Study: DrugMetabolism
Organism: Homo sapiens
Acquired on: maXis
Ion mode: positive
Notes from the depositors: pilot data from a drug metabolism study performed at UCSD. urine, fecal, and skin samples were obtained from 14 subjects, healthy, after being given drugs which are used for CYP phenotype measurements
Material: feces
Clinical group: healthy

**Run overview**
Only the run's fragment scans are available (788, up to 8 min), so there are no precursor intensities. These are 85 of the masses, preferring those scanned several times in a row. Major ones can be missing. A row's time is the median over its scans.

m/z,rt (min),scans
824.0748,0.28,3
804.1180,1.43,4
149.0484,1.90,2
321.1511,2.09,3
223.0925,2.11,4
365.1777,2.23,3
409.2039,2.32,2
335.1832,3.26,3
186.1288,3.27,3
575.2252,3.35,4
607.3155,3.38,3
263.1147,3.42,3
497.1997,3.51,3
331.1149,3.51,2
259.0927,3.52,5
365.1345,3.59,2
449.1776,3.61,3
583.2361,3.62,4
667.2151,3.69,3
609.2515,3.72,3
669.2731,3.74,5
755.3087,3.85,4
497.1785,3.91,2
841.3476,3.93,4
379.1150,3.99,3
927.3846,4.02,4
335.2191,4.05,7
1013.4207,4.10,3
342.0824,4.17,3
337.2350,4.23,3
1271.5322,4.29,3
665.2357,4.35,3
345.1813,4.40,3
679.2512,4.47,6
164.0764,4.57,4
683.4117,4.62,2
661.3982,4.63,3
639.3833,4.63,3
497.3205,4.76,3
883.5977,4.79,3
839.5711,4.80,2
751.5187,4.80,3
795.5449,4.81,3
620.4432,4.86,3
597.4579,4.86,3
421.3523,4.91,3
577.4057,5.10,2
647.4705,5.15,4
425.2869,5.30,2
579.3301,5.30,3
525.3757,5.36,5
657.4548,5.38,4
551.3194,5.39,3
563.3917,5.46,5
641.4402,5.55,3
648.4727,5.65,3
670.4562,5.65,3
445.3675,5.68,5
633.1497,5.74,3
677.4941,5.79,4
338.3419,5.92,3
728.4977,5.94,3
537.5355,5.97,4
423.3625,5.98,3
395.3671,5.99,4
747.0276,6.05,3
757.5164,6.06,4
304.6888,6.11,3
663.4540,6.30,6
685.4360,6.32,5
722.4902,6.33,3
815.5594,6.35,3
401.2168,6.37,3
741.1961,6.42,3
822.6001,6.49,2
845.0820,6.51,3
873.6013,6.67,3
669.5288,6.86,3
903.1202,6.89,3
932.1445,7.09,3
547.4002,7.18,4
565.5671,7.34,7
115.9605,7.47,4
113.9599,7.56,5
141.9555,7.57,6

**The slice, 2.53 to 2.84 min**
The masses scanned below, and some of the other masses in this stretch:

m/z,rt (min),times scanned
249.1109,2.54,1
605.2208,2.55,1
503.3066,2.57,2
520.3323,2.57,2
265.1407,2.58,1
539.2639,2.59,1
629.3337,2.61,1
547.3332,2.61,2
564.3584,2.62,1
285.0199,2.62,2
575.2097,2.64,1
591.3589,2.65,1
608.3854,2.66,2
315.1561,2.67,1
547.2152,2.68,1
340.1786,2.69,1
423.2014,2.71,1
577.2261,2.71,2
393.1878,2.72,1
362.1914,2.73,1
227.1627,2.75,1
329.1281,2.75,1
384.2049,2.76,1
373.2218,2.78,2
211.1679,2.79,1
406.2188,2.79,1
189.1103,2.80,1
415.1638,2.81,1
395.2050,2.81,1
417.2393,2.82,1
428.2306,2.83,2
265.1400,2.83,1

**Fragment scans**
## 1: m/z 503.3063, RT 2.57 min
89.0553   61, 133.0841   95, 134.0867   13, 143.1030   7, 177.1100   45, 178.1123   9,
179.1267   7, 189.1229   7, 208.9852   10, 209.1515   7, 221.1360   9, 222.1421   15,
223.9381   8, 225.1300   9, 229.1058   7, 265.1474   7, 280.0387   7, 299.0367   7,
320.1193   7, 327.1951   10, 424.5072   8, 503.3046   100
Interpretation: Likely undecaethylene glycol, OCCOCCOCCOCCOCCOCCOCCOCCOCCOCCOCCO (C22H46O12, [M+H]+). Class: Organooxygen compounds.
Chance of each structure for C22H46O12 [M+H]+:
- undecaethylene glycol, OCCOCCOCCOCCOCCOCCOCCOCCOCCOCCOCCO (0.85)
- other (0.15)
Peak assignments:
- 133.0841 C6H13O3+ from *CCOCCOCCO
- 177.1100 C8H17O4+ from *CCOCCOCCOCCO
- 179.1267 C8H19O4+ from *CCOCCOCCOCCO
- 209.1515 C13H21O2+
- 221.1360 C10H21O5+ from *CCOCCOCCOCCOCCO
- 225.1300 C9H21O6+
- 229.1058 C11H17O5+
- 503.3046 precursor

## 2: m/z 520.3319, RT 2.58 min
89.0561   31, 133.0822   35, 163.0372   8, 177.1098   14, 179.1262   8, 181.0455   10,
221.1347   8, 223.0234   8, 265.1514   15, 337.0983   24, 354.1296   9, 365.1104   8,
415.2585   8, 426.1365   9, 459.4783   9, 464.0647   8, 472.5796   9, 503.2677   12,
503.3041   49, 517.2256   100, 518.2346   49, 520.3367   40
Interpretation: Appears at about the same time as scan 1, and the two masses fit one molecule, C22H46O12, as [M+H]+ there and [M+NH4]+ here. The ion is then C22H50NO12+.

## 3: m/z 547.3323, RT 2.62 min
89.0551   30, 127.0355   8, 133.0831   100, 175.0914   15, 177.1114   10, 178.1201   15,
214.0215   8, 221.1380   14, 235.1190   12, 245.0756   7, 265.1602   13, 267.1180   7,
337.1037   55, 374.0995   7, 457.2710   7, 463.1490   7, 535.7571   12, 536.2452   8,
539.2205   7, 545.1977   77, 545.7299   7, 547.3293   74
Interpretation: The ion is C24H51O13+. A better scan would help confirm this. Some main peaks are unassigned, so the spectrum may be mixed.

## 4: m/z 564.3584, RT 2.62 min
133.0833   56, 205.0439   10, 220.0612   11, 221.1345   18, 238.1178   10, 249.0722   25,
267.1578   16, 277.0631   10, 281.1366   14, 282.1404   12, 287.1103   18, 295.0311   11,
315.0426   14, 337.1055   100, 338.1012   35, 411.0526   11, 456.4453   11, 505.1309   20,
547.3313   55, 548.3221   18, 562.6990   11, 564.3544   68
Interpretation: The ion is C24H54NO13+. A better scan would help confirm this.

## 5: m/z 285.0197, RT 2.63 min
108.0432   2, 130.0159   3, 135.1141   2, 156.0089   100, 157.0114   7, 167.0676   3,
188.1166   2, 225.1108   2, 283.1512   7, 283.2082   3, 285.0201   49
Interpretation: [M+H]+ of C10H9ClN4O2S; best candidate, uncertain: Sulfaclozine, Nc1ccc(S(=O)(=O)Nc2cncc(Cl)n2)cc1. Class: Benzene and substituted derivatives. A better scan would help confirm this.
Chance of each structure for C10H9ClN4O2S [M+H]+:
- Sulfaclozine, Nc1ccc(S(=O)(=O)Nc2cncc(Cl)n2)cc1 (0.52)
- Sulfachloropyridazine, Nc1ccc(S(=O)(=O)Nc2ccc(Cl)nn2)cc1 (0.31)
- other (0.17)

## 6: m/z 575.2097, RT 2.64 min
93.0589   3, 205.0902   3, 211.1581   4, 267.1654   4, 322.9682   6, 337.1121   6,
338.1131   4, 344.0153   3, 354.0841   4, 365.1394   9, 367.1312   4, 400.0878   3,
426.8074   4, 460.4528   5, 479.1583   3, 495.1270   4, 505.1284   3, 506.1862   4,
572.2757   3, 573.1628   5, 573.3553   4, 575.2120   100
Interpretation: Tentative composition C27H36NaO12+. A better scan would help confirm this.

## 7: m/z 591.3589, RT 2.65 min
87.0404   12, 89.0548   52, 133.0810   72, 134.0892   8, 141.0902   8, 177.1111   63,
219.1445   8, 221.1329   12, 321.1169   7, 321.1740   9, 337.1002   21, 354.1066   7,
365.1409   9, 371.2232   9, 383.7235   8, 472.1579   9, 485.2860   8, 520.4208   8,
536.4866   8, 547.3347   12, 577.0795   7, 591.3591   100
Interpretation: Tentative composition C26H55O14+.

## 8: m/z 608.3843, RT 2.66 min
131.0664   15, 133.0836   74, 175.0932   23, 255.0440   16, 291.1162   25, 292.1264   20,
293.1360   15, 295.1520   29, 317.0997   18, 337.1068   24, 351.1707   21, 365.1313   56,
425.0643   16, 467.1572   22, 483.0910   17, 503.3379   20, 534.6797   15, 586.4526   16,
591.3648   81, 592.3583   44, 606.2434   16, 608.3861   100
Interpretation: The ion is C26H58NO14+. A better scan would help confirm this.

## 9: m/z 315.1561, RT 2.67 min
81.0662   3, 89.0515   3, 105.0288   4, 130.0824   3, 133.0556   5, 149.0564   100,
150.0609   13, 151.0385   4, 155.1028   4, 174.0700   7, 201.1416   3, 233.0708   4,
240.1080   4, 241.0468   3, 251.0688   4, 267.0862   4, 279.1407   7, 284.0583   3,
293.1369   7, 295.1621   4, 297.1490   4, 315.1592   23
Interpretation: The ion is C19H23O4+. A better scan would help confirm this. Some main peaks are unassigned, so the spectrum may be mixed.

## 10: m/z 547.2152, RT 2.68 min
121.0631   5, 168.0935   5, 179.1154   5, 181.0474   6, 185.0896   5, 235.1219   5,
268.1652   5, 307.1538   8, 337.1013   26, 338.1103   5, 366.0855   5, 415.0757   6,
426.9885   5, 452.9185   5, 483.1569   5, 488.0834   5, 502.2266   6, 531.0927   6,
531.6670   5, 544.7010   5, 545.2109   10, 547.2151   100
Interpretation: Tentative composition C26H36NaO11+. This ion alone may not settle the call.

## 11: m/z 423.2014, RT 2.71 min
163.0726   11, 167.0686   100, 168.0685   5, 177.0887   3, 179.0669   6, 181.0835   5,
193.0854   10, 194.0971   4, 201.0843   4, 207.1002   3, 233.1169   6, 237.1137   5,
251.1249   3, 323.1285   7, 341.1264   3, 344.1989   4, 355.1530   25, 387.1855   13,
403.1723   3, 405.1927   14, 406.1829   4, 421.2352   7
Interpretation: [M+H]+ of C22H30O8; best candidate, uncertain: 5,5'-Dimethoxysecoisolariciresinol, COc1cc(CC(CO)C(CO)Cc2cc(OC)c(O)c(OC)c2)cc(OC)c1O. Class: Dibenzylbutane lignans.
Chance of each structure for C22H30O8 [M+H]+:
- 5,5'-Dimethoxysecoisolariciresinol, COc1cc(CC(CO)C(CO)Cc2cc(OC)c(O)c(OC)c2)cc(OC)c1O (0.55)
- other (0.45)
Peak assignments:
- 167.0686 C9H11O3+
- 181.0835 C10H13O3+
- 193.0854 C11H13O3+
- 233.1169 C14H17O3+
- 323.1285 C20H19O4+
- 355.1530 C21H23O5+
- 405.1927 C22H29O7+ loss of H2O

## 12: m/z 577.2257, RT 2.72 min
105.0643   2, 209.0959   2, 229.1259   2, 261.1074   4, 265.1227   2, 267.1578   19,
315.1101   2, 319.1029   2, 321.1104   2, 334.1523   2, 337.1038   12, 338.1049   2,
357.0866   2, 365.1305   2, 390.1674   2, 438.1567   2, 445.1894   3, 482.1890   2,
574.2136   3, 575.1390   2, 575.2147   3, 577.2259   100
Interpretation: C27H38NaO12+; most likely C27H38O12 as [M+Na]+. No structure assigned. Class: Lignan glycosides. This ion alone may not settle the call.
Peak assignments:
- 209.0959 C15H13O+
- 261.1074 C13H18NaO4+
- 265.1227 C18H17O2+
- 319.1029 C13H19O9+
- 321.1104 C18H18NaO4+
- 337.1038 C18H18NaO5+
- 365.1305 C20H22NaO5+
- 577.2259 precursor

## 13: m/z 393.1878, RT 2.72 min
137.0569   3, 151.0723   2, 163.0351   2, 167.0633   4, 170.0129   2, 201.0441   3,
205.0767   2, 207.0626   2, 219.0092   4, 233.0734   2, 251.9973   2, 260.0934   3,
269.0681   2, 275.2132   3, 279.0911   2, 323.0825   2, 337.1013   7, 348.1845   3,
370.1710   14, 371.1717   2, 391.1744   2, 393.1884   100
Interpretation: Tentative composition C21H29O7+. A better scan would help confirm this.

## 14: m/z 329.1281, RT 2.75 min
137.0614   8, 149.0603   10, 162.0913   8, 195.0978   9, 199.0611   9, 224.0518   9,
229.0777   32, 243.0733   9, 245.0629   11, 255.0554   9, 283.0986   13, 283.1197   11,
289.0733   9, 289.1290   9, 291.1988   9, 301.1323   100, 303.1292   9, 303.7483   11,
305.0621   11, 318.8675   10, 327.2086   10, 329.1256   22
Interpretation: Tentative composition C21H17N2O2+.
Peak assignments:
- 149.0603 C9H9O2+
- 283.1197 C20H15N2+ loss of CH2O2
- 301.1323 C20H17N2O+ loss of CO
- 329.1256 precursor

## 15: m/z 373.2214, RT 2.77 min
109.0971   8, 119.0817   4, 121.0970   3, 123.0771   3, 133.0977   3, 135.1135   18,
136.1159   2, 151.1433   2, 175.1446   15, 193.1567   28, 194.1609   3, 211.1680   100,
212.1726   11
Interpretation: C19H33O7+; most likely C19H32O7 as [M+H]+. No structure assigned. A better scan would help confirm this.
Peak assignments:
- 193.1567 C13H21O+
- 211.1680 C13H23O2+

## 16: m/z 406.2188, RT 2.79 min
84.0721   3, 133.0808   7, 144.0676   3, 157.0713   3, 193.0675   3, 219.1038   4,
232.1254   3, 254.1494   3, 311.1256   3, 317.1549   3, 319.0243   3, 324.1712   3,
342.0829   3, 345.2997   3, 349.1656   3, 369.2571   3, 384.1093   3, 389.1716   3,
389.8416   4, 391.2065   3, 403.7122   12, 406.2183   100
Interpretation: Tentative composition C22H32NO6+. This ion alone may not settle the call.

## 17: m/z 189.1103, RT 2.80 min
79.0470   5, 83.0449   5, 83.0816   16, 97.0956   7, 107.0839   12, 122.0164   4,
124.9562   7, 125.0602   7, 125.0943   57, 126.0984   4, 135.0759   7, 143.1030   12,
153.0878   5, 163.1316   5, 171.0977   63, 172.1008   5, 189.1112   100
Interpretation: [M+H]+ of C9H16O4; best candidate, uncertain: Azelaic acid, O=C(O)CCCCCCCC(=O)O.

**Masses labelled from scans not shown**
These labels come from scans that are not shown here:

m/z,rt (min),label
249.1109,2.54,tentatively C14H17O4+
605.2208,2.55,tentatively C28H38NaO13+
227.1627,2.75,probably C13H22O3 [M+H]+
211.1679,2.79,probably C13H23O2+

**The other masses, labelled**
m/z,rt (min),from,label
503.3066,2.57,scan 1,"likely undecaethylene glycol, C22H46O12 [M+H]+, usually a lab contaminant"
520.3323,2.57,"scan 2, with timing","probably [M+NH4]+ of the molecule that gives 503.3066 (likely undecaethylene glycol), usually a lab contaminant"
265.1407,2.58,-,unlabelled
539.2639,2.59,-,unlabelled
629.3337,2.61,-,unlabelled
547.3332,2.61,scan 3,"probably C24H51O13+ (the spectrum may be mixed), in a PEG-type series, so probably a contaminant"
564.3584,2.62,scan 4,"probably C24H54NO13+, in a PEG-type series, so probably a contaminant"
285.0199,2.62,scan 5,"tentatively Sulfaclozine, C10H9ClN4O2S [M+H]+, often an added standard"
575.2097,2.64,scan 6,tentatively C27H36NaO12+
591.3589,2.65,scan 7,"tentatively C26H55O14+, in a PEG-type series, so probably a contaminant"
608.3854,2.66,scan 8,"probably C26H58NO14+, in a PEG-type series, so probably a contaminant"
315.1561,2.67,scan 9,probably C19H23O4+ (the spectrum may be mixed)
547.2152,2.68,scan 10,tentatively C26H36NaO11+
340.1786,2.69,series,"probably a PEG-type polymer or detergent, one of a series 44.026 Da apart in neutral mass"
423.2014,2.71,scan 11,"tentatively 5,5'-Dimethoxysecoisolariciresinol, C22H30O8 [M+H]+"
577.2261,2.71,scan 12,probably C27H38O12 [M+Na]+
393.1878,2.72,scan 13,tentatively C21H29O7+
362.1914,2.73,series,"probably a PEG-type polymer or detergent, one of a series 44.026 Da apart in neutral mass"
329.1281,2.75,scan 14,tentatively C21H17N2O2+
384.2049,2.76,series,"probably a PEG-type polymer or detergent, one of a series 44.026 Da apart in neutral mass"
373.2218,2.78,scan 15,probably C19H32O7 [M+H]+
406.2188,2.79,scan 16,"tentatively C22H32NO6+, in a PEG-type series, so probably a contaminant"
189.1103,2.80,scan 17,"tentatively Azelaic acid, C9H16O4 [M+H]+"
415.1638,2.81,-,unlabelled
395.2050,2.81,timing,probably [M+Na]+ of the molecule that gives 373.2218 (C19H32O7)
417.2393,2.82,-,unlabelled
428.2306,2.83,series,"probably a PEG-type polymer or detergent, one of a series 44.026 Da apart in neutral mass"
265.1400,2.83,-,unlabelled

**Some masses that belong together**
- At 2.57 min, 2 masses probably come from one molecule, likely undecaethylene glycol (C22H46O12), usually a lab contaminant: 503.3066 [M+H]+ and 520.3323 [M+NH4]+.
- At 2.78 min, 2 masses probably come from one molecule, C19H32O7: 373.2218 [M+H]+ and 395.2050 [M+Na]+.